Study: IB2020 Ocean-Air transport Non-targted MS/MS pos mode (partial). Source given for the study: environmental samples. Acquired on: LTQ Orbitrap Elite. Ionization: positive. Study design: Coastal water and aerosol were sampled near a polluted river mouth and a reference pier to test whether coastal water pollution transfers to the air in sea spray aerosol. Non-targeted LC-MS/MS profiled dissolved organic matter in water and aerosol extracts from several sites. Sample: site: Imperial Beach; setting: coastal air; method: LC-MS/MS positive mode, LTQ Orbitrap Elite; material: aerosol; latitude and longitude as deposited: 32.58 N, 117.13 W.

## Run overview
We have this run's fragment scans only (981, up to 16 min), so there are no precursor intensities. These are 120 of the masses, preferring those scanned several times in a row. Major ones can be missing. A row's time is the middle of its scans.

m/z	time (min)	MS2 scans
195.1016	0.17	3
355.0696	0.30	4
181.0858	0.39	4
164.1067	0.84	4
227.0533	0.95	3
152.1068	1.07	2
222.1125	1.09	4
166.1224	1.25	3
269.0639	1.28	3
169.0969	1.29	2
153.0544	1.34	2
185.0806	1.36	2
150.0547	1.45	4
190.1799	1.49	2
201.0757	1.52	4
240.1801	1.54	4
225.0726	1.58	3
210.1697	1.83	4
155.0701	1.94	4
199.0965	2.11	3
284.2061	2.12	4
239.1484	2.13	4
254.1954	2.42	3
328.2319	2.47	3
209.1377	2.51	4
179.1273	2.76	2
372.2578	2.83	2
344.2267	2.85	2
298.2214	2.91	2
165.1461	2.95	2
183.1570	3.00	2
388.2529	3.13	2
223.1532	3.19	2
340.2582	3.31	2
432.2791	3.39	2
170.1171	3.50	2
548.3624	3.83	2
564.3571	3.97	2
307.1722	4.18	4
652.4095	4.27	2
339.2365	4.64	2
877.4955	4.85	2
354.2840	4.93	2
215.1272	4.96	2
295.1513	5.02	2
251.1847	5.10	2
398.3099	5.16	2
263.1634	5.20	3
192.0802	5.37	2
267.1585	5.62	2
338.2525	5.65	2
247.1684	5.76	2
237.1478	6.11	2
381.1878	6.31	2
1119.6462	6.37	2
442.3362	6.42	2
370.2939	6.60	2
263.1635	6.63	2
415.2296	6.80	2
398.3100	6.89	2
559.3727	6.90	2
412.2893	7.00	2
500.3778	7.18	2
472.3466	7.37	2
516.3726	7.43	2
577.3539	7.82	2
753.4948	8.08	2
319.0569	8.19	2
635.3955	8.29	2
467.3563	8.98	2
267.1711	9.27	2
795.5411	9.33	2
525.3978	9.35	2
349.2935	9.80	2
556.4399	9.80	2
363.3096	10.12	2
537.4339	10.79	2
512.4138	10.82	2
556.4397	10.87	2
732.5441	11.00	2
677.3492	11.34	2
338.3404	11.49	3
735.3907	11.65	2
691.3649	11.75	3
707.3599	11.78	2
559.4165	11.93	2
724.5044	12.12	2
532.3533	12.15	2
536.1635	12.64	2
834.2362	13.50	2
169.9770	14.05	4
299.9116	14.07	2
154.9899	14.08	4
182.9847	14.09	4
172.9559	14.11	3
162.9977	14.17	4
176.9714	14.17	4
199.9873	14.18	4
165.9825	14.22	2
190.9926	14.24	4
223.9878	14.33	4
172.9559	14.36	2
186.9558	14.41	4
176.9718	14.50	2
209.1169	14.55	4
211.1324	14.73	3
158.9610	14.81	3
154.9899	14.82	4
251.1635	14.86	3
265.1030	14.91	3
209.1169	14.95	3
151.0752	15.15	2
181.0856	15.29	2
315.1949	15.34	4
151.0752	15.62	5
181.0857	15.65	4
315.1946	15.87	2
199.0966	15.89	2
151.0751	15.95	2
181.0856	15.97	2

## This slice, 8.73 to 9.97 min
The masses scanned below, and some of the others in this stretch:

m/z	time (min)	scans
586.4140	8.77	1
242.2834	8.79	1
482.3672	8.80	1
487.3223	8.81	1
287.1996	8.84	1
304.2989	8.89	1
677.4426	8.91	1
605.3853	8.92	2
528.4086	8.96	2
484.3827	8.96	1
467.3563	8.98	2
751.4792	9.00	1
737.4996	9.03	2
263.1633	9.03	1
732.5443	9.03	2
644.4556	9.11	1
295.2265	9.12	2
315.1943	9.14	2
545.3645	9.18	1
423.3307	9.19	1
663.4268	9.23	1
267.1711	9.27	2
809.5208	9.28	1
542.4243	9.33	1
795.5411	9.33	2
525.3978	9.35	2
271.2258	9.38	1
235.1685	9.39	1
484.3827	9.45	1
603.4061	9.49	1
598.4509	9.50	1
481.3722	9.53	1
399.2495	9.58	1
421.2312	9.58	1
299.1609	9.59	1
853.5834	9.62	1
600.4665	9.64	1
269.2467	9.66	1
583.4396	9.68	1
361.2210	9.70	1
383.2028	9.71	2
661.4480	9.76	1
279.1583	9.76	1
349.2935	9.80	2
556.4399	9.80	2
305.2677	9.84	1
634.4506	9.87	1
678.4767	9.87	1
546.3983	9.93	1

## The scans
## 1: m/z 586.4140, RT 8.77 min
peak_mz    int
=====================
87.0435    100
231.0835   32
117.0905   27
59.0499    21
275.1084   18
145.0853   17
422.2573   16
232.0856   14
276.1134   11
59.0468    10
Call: C28H60NO11+; most likely C28H56O11 as [M+NH4]+. No structure assigned. This scan alone may not settle the call. Confidence 0.90.
Assigned peaks: m/z 145.0853 C7H13O3+; m/z 117.0905 C6H13O2+; m/z 87.0435 C4H7O2+; m/z 59.0499 C3H7O+
Chance of each structure for C28H56O11 [M+NH4]+: 0.27 CCCCCCCOCCOCCOCCOCCOCCOCCOCCOCCOCCC(=O)OCC; 0.73 other

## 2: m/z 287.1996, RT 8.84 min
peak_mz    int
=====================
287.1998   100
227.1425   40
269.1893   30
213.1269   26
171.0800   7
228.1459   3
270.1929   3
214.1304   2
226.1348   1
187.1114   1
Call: C19H27O2+; most likely C19H26O2 as [M+H]+. No structure assigned. Confidence 0.93.
Assigned peaks: m/z 287.1998 C19H27O2+ precursor; m/z 269.1893 C19H25O+ (H2O lost); m/z 227.1425 C16H19O+ (C3H8O lost); m/z 213.1269 C15H17O+ (C4H10O lost); m/z 171.0800 C12H11O+
Chance of each structure for C19H26O2 [M+H]+: 0.40 19-Nor-4-hydroxyabieta-8,11,13-trien-7-one, CC(C)c1ccc2c(c1)C(=O)CC1C(C)(O)CCCC21C; 0.10 1,12-dihydroxy-20-norabieta-5(10),8,11,13-tetraene, CC(C)c1cc2c(cc1O)C1=C(CC2)C(C)(C)CCC1O; 0.06 COc1cc2c(cc1C(C)C)C=C1C(C)(O)CCCC12C; 0.44 other

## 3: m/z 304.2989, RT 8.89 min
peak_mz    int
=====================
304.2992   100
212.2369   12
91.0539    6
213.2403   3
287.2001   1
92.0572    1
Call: Benzododecinium, CCCCCCCCCCCC[N+](C)(C)Cc1ccccc1 or a close isomer (C21H38N, [M]+). Confidence 0.97. Class: Benzene and substituted derivatives.
Assigned peaks: m/z 304.2992 C21H38N+ precursor; m/z 212.2369 C14H30N+ (C7H8 lost); m/z 91.0539 C7H7+

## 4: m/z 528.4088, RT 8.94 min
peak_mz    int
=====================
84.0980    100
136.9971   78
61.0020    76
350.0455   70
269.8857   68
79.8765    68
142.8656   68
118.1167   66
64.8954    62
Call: The ion is C26H58NO9+. This scan alone may not settle the call.

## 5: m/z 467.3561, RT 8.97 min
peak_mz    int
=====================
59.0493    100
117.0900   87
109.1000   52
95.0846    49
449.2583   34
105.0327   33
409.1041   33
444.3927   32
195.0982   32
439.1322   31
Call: The ion is C24H51O8+. This ion alone may not settle the call.

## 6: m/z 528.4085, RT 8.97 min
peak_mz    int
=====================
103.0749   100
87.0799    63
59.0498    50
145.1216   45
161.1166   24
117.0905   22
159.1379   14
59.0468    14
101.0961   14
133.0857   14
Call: C26H58NO9+; most likely C26H54O9 as [M+NH4]+. No structure assigned. Confidence 0.92.
Assigned peaks: m/z 161.1166 C8H17O3+; m/z 159.1379 C9H19O2+; m/z 145.1216 C8H17O2+; m/z 133.0857 C6H13O3+; m/z 117.0905 C6H13O2+; m/z 103.0749 C5H11O2+; m/z 101.0961 C6H13O+; m/z 87.0799 C5H11O+; m/z 59.0498 C3H7O+
Chance of each structure for C26H54O9 [M+NH4]+: 0.24 CCOC(C)COC(C)COC(C)COC(C)COC(C)COC(C)COC(C)COC(C)CO; 0.14 CCOCC(C)OCC(C)OCC(C)OCC(C)OCC(C)OCC(C)OCC(C)OCC(C)O; 0.62 other

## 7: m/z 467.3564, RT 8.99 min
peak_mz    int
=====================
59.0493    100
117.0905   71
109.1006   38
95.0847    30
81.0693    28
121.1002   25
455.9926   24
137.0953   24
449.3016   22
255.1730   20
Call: Tentative composition C24H51O8+. This ion alone may not settle the call. Confidence 0.90.
Assigned peaks: m/z 255.1730 C18H23O+; m/z 137.0953 C9H13O+; m/z 121.1002 C9H13+; m/z 117.0905 C6H13O2+; m/z 109.1006 C8H13+; m/z 95.0847 C7H11+; m/z 81.0693 C6H9+; m/z 59.0493 C3H7O+

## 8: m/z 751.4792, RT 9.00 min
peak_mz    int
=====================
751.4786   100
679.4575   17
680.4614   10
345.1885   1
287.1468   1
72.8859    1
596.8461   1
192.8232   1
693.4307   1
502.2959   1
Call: Tentative composition C36H72NaO14+. This ion alone may not settle the call. Confidence 0.81.
Assigned peaks: m/z 751.4786 C36H72NaO14+ precursor; m/z 679.4575 C33H68NaO12+ (C3H4O2 lost); m/z 345.1885 C17H29O7+

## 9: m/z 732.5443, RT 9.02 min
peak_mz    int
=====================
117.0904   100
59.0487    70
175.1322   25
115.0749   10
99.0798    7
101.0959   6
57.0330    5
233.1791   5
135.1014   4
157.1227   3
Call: PPG (12), CC(O)COC(C)COC(C)COC(C)COC(C)COC(C)COC(C)COC(C)COC(C)COC(C)COC(C)COC(C)CO; C36H74O13, [M+NH4]+. No standard was run. Confidence 0.93.
Assigned peaks: m/z 175.1322 C9H19O3+; m/z 117.0904 C6H13O2+; m/z 115.0749 C6H11O2+; m/z 101.0959 C6H13O+; m/z 99.0798 C6H11O+; m/z 59.0487 C3H7O+; m/z 57.0330 C3H5O+
Chance of each structure for C36H74O13 [M+NH4]+: 0.93 PPG (12), CC(O)COC(C)COC(C)COC(C)COC(C)COC(C)COC(C)COC(C)COC(C)COC(C)COC(C)COC(C)CO; 0.07 other

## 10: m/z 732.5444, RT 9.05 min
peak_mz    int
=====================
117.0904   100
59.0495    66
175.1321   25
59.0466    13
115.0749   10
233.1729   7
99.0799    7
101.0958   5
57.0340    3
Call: Likely PPG (12), CC(O)COC(C)COC(C)COC(C)COC(C)COC(C)COC(C)COC(C)COC(C)COC(C)COC(C)COC(C)CO (C36H74O13, [M+NH4]+). Confidence 0.88.
Assigned peaks: m/z 233.1729 C12H25O4+; m/z 175.1321 C9H19O3+; m/z 117.0904 C6H13O2+; m/z 115.0749 C6H11O2+; m/z 101.0958 C6H13O+; m/z 99.0799 C6H11O+; m/z 59.0495 C3H7O+
Chance of each structure for C36H74O13 [M+NH4]+: 0.88 PPG (12), CC(O)COC(C)COC(C)COC(C)COC(C)COC(C)COC(C)COC(C)COC(C)COC(C)COC(C)COC(C)CO; 0.12 other

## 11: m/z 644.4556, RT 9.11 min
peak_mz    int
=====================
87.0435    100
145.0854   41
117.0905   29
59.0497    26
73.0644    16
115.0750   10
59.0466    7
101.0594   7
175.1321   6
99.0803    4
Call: C31H66NO12+; most likely C31H62O12 as [M+NH4]+. No structure assigned. Confidence 0.85.
Assigned peaks: m/z 175.1321 C9H19O3+; m/z 145.0854 C7H13O3+; m/z 117.0905 C6H13O2+; m/z 115.0750 C6H11O2+; m/z 101.0594 C5H9O2+; m/z 99.0803 C6H11O+; m/z 87.0435 C4H7O2+; m/z 73.0644 C4H9O+; m/z 59.0497 C3H7O+

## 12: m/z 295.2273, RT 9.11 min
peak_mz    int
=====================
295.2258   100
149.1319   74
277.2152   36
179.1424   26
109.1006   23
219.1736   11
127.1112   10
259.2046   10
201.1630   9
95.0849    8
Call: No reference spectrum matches. No confident formula. Low-mass fragments fit 149.1319 C11H17+, 127.1112 C8H15O+, 109.1006 C8H13+, 95.0849 C7H11+.

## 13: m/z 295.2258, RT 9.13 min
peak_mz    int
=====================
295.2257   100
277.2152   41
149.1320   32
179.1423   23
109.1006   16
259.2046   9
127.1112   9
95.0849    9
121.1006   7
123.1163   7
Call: The ion is C18H31O3+. Confidence 1.00.
Assigned peaks: m/z 295.2257 C18H31O3+ precursor; m/z 277.2152 C18H29O2+ (H2O lost); m/z 259.2046 C18H27O+ (2 H2O lost); m/z 179.1423 C12H19O+; m/z 149.1320 C11H17+; m/z 127.1112 C8H15O+; m/z 123.1163 C9H15+; m/z 121.1006 C9H13+; m/z 109.1006 C8H13+; m/z 95.0849 C7H11+

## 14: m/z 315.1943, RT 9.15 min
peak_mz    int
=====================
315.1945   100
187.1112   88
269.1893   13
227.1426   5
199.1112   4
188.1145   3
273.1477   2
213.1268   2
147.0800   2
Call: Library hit: 1,4a-dimethyl-9-oxo-7-propan-2-yl-3,4,10,10a-tetrahydro-2H-phenanthrene-1-carboxylic acid; C20H26O3; [M+H]+; O=C(O)C1(C)CCCC2(C)c3ccc(C(C)C)cc3C(=O)CC12.
Assigned peaks: m/z 315.1945 C20H27O3+ precursor; m/z 273.1477 C17H21O3+ (C3H6 lost); m/z 269.1893 C19H25O+ (CH2O2 lost); m/z 227.1426 C16H19O+ (C4H8O2 lost); m/z 213.1268 C15H17O+; m/z 199.1112 C14H15O+; m/z 187.1112 C13H15O+; m/z 147.0800 C10H11O+

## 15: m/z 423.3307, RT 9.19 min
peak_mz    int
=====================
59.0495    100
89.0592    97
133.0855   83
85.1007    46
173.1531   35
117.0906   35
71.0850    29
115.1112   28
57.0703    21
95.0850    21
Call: C22H47O7+; most likely C22H46O7 as [M+H]+. No structure assigned. Confidence 0.83.
Assigned peaks: m/z 173.1531 C10H21O2+; m/z 133.0855 C6H13O3+; m/z 117.0906 C6H13O2+; m/z 115.1112 C7H15O+; m/z 95.0850 C7H11+; m/z 89.0592 C4H9O2+; m/z 85.1007 C6H13+; m/z 71.0850 C5H11+; m/z 59.0495 C3H7O+; m/z 57.0703 C4H9+
Chance of each structure for C22H46O7 [M+H]+: 0.29 CCCCCCCCCCOCCOCCOCCOCCOCCOCCO; 0.06 CCCCCCOCCOCCOCCOCCOCCOCCOCCCC; 0.65 other

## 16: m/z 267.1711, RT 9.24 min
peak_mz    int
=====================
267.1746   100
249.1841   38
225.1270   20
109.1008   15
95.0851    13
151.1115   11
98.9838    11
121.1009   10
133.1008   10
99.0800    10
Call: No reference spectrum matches. No confident formula. Low-mass fragments fit 151.1115 C10H15O+, 133.1008 C10H13+, 121.1009 C9H13+, 109.1008 C8H13+, 99.0800 C6H11O+, 95.0851 C7H11+.

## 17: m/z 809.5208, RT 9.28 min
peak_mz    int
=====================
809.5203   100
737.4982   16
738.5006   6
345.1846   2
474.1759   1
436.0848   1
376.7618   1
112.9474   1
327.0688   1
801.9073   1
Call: C39H78NaO15+; most likely C39H78O15 as [M+Na]+. No structure assigned. This ion alone may not settle the call. Confidence 0.71.
Assigned peaks: m/z 809.5203 C39H78NaO15+ precursor; m/z 737.4982 C36H74NaO13+ (C3H4O2 lost); m/z 345.1846 C24H25O2+

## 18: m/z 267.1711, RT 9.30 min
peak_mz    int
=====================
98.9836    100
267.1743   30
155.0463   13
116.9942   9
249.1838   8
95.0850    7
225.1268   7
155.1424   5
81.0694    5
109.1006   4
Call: Likely Tributyl phosphate, CCCCOP(=O)(OCCCC)OCCCC (C12H27O4P, [M+H]+). Confidence 0.82. Class: Organic phosphoric acids and derivatives.
Assigned peaks: m/z 155.1424 C10H19O+; m/z 155.0463 C4H12O4P+; m/z 109.1006 C8H13+; m/z 98.9836 H4O4P+; m/z 95.0850 C7H11+; m/z 81.0694 C6H9+
Chance of each structure for C12H27O4P [M+H]+: 0.82 Tributyl phosphate, CCCCOP(=O)(OCCCC)OCCCC; 0.18 other

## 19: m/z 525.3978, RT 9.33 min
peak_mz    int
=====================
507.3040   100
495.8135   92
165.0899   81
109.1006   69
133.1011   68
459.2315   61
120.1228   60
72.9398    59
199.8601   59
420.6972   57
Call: Tentative composition C27H57O9+. This scan alone may not settle the call.

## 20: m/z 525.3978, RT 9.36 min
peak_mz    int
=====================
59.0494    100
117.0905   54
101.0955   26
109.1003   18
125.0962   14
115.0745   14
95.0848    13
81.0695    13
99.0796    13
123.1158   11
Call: C27H57O9+; most likely C27H56O9 as [M+H]+. No structure assigned. Confidence 0.82. Class: Organooxygen compounds.
Assigned peaks: m/z 125.0962 C8H13O+; m/z 123.1158 C9H15+; m/z 117.0905 C6H13O2+; m/z 115.0745 C6H11O2+; m/z 109.1003 C8H13+; m/z 101.0955 C6H13O+; m/z 99.0796 C6H11O+; m/z 95.0848 C7H11+; m/z 81.0695 C6H9+; m/z 59.0494 C3H7O+

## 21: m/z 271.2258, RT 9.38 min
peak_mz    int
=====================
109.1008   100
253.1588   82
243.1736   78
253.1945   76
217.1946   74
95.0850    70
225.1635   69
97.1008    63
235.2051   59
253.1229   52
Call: Tentative composition C16H31O3+. This scan alone may not settle the call.

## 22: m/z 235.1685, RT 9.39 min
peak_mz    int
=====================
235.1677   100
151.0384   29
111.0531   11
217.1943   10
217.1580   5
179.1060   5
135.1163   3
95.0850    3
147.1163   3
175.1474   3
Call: C15H23O2+; most likely C15H22O2 as [M+H]+. No structure assigned.

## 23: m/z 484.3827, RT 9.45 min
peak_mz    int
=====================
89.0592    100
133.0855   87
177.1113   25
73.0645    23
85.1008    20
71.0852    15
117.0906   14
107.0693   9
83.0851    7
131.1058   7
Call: Tentatively CCCCCCCCCCOCCOCCOCCOCCOCCOCCOCCO or a related isomer (C24H50O8, [M+NH4]+). Confidence 0.65. Class: Organooxygen compounds.
Assigned peaks: m/z 177.1113 C8H17O4+; m/z 133.0855 C6H13O3+; m/z 131.1058 C7H15O2+; m/z 117.0906 C6H13O2+; m/z 107.0693 C4H11O3+; m/z 89.0592 C4H9O2+; m/z 85.1008 C6H13+; m/z 83.0851 C6H11+; m/z 73.0645 C4H9O+; m/z 71.0852 C5H11+

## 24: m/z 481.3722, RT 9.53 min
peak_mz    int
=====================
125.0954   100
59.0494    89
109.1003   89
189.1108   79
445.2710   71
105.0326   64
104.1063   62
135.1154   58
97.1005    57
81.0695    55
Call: C25H53O8+; most likely C25H52O8 as [M+H]+. No structure assigned. This scan alone may not settle the call. Confidence 0.75.
Assigned peaks: m/z 189.1108 C9H17O4+; m/z 135.1154 C10H15+; m/z 125.0954 C8H13O+; m/z 109.1003 C8H13+; m/z 105.0326 C7H5O+; m/z 97.1005 C7H13+; m/z 81.0695 C6H9+; m/z 59.0494 C3H7O+

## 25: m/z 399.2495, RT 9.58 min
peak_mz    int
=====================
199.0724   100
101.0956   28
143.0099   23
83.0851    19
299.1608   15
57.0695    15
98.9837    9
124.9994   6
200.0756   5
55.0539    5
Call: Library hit: Tri(butoxyethyl)phosphate; C18H39O7P; [M+H]+; CCCCOCCOP(=O)(OCCOCCCC)OCCOCCCC. Stereochemistry is not determined.
Assigned peaks: m/z 299.1608 C12H28O6P+; m/z 199.0724 C6H16O5P+; m/z 143.0099 C2H8O5P+; m/z 124.9994 C2H6O4P+; m/z 101.0956 C6H13O+; m/z 98.9837 H4O4P+; m/z 83.0851 C6H11+; m/z 57.0695 C4H9+

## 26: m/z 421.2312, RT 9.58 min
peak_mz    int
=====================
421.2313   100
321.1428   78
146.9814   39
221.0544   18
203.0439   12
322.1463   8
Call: Comes out with scan 25, and together they fit one molecule, C18H39O7P, as [M+H]+ there and [M+Na]+ here. That would make the ion C18H39NaO7P+.
Assigned peaks: m/z 421.2313 C18H39NaO7P+ precursor; m/z 321.1428 C12H27NaO6P+; m/z 221.0544 C6H15NaO5P+; m/z 203.0439 C6H13NaO4P+; m/z 146.9814 C2H5NaO4P+
Chance of each structure for C18H39O7P [M+Na]+: 0.17 Tri(butoxyethyl)phosphate, CCCCOCCOP(=O)(OCCOCCCC)OCCOCCCC; 0.83 other

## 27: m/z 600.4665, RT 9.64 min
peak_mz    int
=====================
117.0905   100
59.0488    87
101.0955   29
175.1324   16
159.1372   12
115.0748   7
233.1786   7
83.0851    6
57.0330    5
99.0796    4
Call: C30H66NO10+; most likely C30H62O10 as [M+NH4]+. No structure assigned. Confidence 0.91. Class: Organooxygen compounds.
Assigned peaks: m/z 175.1324 C9H19O3+; m/z 159.1372 C9H19O2+; m/z 117.0905 C6H13O2+; m/z 115.0748 C6H11O2+; m/z 101.0955 C6H13O+; m/z 83.0851 C6H11+; m/z 59.0488 C3H7O+; m/z 57.0330 C3H5O+

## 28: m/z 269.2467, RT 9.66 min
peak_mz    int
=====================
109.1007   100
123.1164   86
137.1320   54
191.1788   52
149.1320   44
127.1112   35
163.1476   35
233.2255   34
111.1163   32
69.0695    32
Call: C17H33O2+; most likely C17H32O2 as [M+H]+. No structure assigned. Confidence 0.81.
Assigned peaks: m/z 233.2255 C17H29+ (2 H2O lost); m/z 191.1788 C14H23+; m/z 137.1320 C10H17+; m/z 127.1112 C8H15O+; m/z 123.1164 C9H15+; m/z 111.1163 C8H15+; m/z 109.1007 C8H13+; m/z 69.0695 C5H9+
Chance of each structure for C17H32O2 [M+H]+: 0.12 CC(O)CC1C(C)(O)CCC2C(C)(C)CCCC21C; 0.03 CC1CC(C)(C)C2CCC(C)(O)C(CCO)C2(C)C1; 0.85 other

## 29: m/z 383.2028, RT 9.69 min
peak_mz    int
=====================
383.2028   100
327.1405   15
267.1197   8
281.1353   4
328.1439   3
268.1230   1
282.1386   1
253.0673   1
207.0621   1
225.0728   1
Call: Likely Tributyl citrate, CCCCOC(=O)CC(O)(CC(=O)OCCCC)C(=O)OCCCC (C18H32O7, [M+Na]+). Confidence 0.86.
Assigned peaks: m/z 383.2028 C18H32NaO7+ precursor; m/z 327.1405 C14H24NaO7+ (C4H8 lost); m/z 281.1353 C13H22NaO5+; m/z 267.1197 C12H20NaO5+; m/z 253.0673 C10H14NaO6+; m/z 207.0621 C9H12NaO4+
Chance of each structure for C18H32O7 [M+Na]+: 0.86 Tributyl citrate, CCCCOC(=O)CC(O)(CC(=O)OCCCC)C(=O)OCCCC; 0.06 tris(2-methylpropyl) 2-hydroxypropane-1,2,3-tricarboxylate, CC(C)COC(=O)CC(O)(CC(=O)OCC(C)C)C(=O)OCC(C)C; 0.08 other

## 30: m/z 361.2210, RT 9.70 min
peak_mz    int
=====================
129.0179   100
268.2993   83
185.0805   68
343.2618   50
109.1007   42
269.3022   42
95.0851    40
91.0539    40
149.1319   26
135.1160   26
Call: Comes out with scan 29, and together they fit one molecule, C18H32O7, as [M+Na]+ there and [M+H]+ here. [M+H]+ of C18H32O7; probably Tributyl citrate, CCCCOC(=O)CC(O)(CC(=O)OCCCC)C(=O)OCCCC or a near isomer. Confidence 0.84. Class: Carboxylic acids and derivatives. This scan alone may not settle the call.
Assigned peaks: m/z 185.0805 C9H13O4+; m/z 149.1319 C11H17+; m/z 135.1160 C10H15+; m/z 129.0179 C5H5O4+; m/z 109.1007 C8H13+; m/z 95.0851 C7H11+; m/z 91.0539 C7H7+
Chance of each structure for C18H32O7 [M+H]+: 0.24 Tributyl citrate, CCCCOC(=O)CC(O)(CC(=O)OCCCC)C(=O)OCCCC; 0.03 tris(2-methylpropyl) 2-hydroxypropane-1,2,3-tricarboxylate, CC(C)COC(=O)CC(O)(CC(=O)OCC(C)C)C(=O)OCC(C)C; 0.73 other

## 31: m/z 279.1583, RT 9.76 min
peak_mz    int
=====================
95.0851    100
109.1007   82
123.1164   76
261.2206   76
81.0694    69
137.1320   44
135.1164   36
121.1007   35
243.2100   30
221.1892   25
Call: C16H23O4+; most likely C16H22O4 as [M+H]+. No structure assigned. Confidence 0.75.
Assigned peaks: m/z 137.1320 C10H17+; m/z 135.1164 C10H15+; m/z 123.1164 C9H15+; m/z 121.1007 C9H13+; m/z 109.1007 C8H13+; m/z 95.0851 C7H11+; m/z 81.0694 C6H9+

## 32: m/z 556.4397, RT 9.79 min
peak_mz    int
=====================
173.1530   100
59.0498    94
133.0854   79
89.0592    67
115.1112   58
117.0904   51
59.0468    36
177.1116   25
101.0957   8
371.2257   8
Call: C28H62NO9+; most likely C28H58O9 as [M+NH4]+. No structure assigned. Confidence 0.99. Class: Organooxygen compounds.
Assigned peaks: m/z 371.2257 C16H35O9+; m/z 177.1116 C8H17O4+; m/z 173.1530 C10H21O2+; m/z 133.0854 C6H13O3+; m/z 117.0904 C6H13O2+; m/z 115.1112 C7H15O+; m/z 101.0957 C6H13O+; m/z 89.0592 C4H9O2+; m/z 59.0498 C3H7O+

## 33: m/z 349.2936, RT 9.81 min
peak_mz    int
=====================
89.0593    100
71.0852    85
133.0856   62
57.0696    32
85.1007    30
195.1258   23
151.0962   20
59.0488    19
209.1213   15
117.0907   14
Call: Tentatively 2-[2-[2-(2-undecoxyethoxy)ethoxy]ethoxy]ethanol, CCCCCCCCCCCOCCOCCOCCOCCO or a related isomer (C19H40O5, [M+H]+). Confidence 0.68.
Assigned peaks: m/z 151.0962 C6H15O4+; m/z 117.0907 C6H13O2+; m/z 85.1007 C6H13+; m/z 71.0852 C5H11+; m/z 59.0488 C3H7O+; m/z 57.0696 C4H9+

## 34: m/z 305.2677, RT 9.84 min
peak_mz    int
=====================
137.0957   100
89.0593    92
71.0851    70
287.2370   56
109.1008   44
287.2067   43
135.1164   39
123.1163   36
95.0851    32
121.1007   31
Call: C17H37O4+; most likely C17H36O4 as [M+H]+. No structure assigned. Confidence 0.90.
Assigned peaks: m/z 137.0957 C9H13O+; m/z 135.1164 C10H15+; m/z 123.1163 C9H15+; m/z 121.1007 C9H13+; m/z 109.1008 C8H13+; m/z 95.0851 C7H11+; m/z 71.0851 C5H11+
Chance of each structure for C17H36O4 [M+H]+: 0.19 2-[2-(2-undecoxyethoxy)ethoxy]ethanol, CCCCCCCCCCCOCCOCCOCCO; 0.81 other

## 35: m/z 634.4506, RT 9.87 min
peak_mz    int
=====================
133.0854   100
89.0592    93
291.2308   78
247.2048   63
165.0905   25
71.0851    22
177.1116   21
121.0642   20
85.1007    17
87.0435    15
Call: Putatively Nonoxynol-9 (C33H60O10, [M+NH4]+): CCCCCCCCCc1ccc(OCCOCCOCCOCCOCCOCCOCCOCCOCCO)cc1.
Assigned peaks: m/z 291.2308 C19H31O2+; m/z 247.2048 C17H27O+; m/z 177.1116 C8H17O4+; m/z 165.0905 C10H13O2+; m/z 133.0854 C6H13O3+; m/z 121.0642 C8H9O+; m/z 89.0592 C4H9O2+; m/z 87.0435 C4H7O2+; m/z 85.1007 C6H13+; m/z 71.0851 C5H11+

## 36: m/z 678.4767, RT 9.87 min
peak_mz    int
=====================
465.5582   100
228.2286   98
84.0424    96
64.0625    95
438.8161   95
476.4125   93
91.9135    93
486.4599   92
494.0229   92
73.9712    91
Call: The ion is C35H68NO11+. This scan alone may not settle the call.

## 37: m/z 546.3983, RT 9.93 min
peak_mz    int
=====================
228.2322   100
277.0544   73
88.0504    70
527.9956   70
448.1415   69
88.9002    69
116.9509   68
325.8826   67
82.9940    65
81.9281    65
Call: The ion is C29H56NO8+. This scan alone may not settle the call.

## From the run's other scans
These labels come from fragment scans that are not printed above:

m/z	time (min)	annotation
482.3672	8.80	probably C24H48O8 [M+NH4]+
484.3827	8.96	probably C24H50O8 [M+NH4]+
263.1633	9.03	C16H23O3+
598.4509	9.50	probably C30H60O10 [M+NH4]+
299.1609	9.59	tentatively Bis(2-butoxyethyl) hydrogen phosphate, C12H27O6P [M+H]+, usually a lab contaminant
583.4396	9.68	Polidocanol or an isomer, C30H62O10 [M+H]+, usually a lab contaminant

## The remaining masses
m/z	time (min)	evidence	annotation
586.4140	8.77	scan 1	probably C28H56O11 [M+NH4]+
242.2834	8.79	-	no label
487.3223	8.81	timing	probably [M+Na]+ of the molecule that gives 482.3672 (C24H48O8)
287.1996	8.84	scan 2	probably C19H26O2 [M+H]+
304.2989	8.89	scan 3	Benzododecinium or an isomer, C21H38N [M]+, usually a lab contaminant
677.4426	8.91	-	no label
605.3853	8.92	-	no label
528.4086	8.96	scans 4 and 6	probably C26H54O9 [M+NH4]+
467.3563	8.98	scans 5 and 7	probably C24H51O8+
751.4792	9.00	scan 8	tentatively C36H72NaO14+
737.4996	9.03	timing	probably [M+Na]+ of the molecule that gives 732.5443 (PPG (12)), usually a lab contaminant
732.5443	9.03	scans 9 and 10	PPG (12), C36H74O13 [M+NH4]+, usually a lab contaminant
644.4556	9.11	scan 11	probably C31H62O12 [M+NH4]+
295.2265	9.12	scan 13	C18H31O3+
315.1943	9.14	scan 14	putatively 1,4a-dimethyl-9-oxo-7-propan-2-yl-3,4,10,10a-tetrahydro-2H-phenanthrene-1-carboxylic acid, C20H26O3 [M+H]+
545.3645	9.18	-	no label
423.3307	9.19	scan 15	probably C22H46O7 [M+H]+
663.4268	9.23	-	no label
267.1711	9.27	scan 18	likely Tributyl phosphate, C12H27O4P [M+H]+, usually a lab contaminant
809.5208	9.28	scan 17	probably C39H78O15 [M+Na]+
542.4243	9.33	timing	probably [M+NH4]+ of the molecule that gives 525.3978 (C27H56O9)
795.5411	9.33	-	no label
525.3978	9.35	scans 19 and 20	probably C27H56O9 [M+H]+
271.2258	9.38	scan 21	tentatively C16H31O3+
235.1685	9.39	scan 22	probably C15H22O2 [M+H]+
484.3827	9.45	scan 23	tentatively CCCCCCCCCCOCCOCCOCCOCCOCCOCCOCCO or an isomer, C24H50O8 [M+NH4]+, usually a lab contaminant
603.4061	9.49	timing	probably [M+Na]+ of the molecule that gives 598.4509 (C30H60O10)
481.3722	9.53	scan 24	probably C25H52O8 [M+H]+
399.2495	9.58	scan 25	putatively Tri(butoxyethyl)phosphate, C18H39O7P [M+H]+, usually a lab contaminant
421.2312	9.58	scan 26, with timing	probably [M+Na]+ of the molecule that gives 399.2495 (putatively Tri(butoxyethyl)phosphate), usually a lab contaminant
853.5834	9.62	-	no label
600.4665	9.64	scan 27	probably C30H62O10 [M+NH4]+, in a PEG-type series, so probably a contaminant
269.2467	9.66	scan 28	probably C17H32O2 [M+H]+
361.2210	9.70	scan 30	likely Tributyl citrate or an isomer, C18H32O7 [M+H]+, usually a lab contaminant
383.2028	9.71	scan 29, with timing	probably [M+Na]+ of the molecule that gives 361.2210 (likely Tributyl citrate or an isomer), usually a lab contaminant
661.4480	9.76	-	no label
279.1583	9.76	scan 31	probably C16H22O4 [M+H]+
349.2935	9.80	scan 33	tentatively 2-[2-[2-(2-undecoxyethoxy)ethoxy]ethoxy]ethanol or an isomer, C19H40O5 [M+H]+, usually a lab contaminant
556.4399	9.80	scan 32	probably C28H58O9 [M+NH4]+, in a PEG-type series, so probably a contaminant
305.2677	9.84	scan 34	probably C17H36O4 [M+H]+
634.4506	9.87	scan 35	putatively Nonoxynol-9, C33H60O10 [M+NH4]+, usually a lab contaminant
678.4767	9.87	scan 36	probably C35H68NO11+
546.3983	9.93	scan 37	probably C29H56NO8+

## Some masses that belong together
- At 8.80 min, 2 masses probably come from one molecule, C24H48O8: 482.3672 [M+NH4]+ and 487.3223 [M+Na]+.
- At 9.03 min, 2 masses probably come from one molecule, PPG (12) (C36H74O13), usually a lab contaminant: 732.5443 [M+NH4]+ and 737.4996 [M+Na]+.
- At 9.35 min, 2 masses probably come from one molecule, C27H56O9: 525.3978 [M+H]+ and 542.4243 [M+NH4]+.
- At 9.50 min, 2 masses probably come from one molecule, C30H60O10: 598.4509 [M+NH4]+ and 603.4061 [M+Na]+.
- At 9.58 min, 2 masses probably come from one molecule, putatively Tri(butoxyethyl)phosphate (C18H39O7P), usually a lab contaminant: 399.2495 [M+H]+ and 421.2312 [M+Na]+.
- At 9.70 min, 2 masses probably come from one molecule, likely Tributyl citrate or an isomer (C18H32O7), usually a lab contaminant: 361.2210 [M+H]+ and 383.2028 [M+Na]+.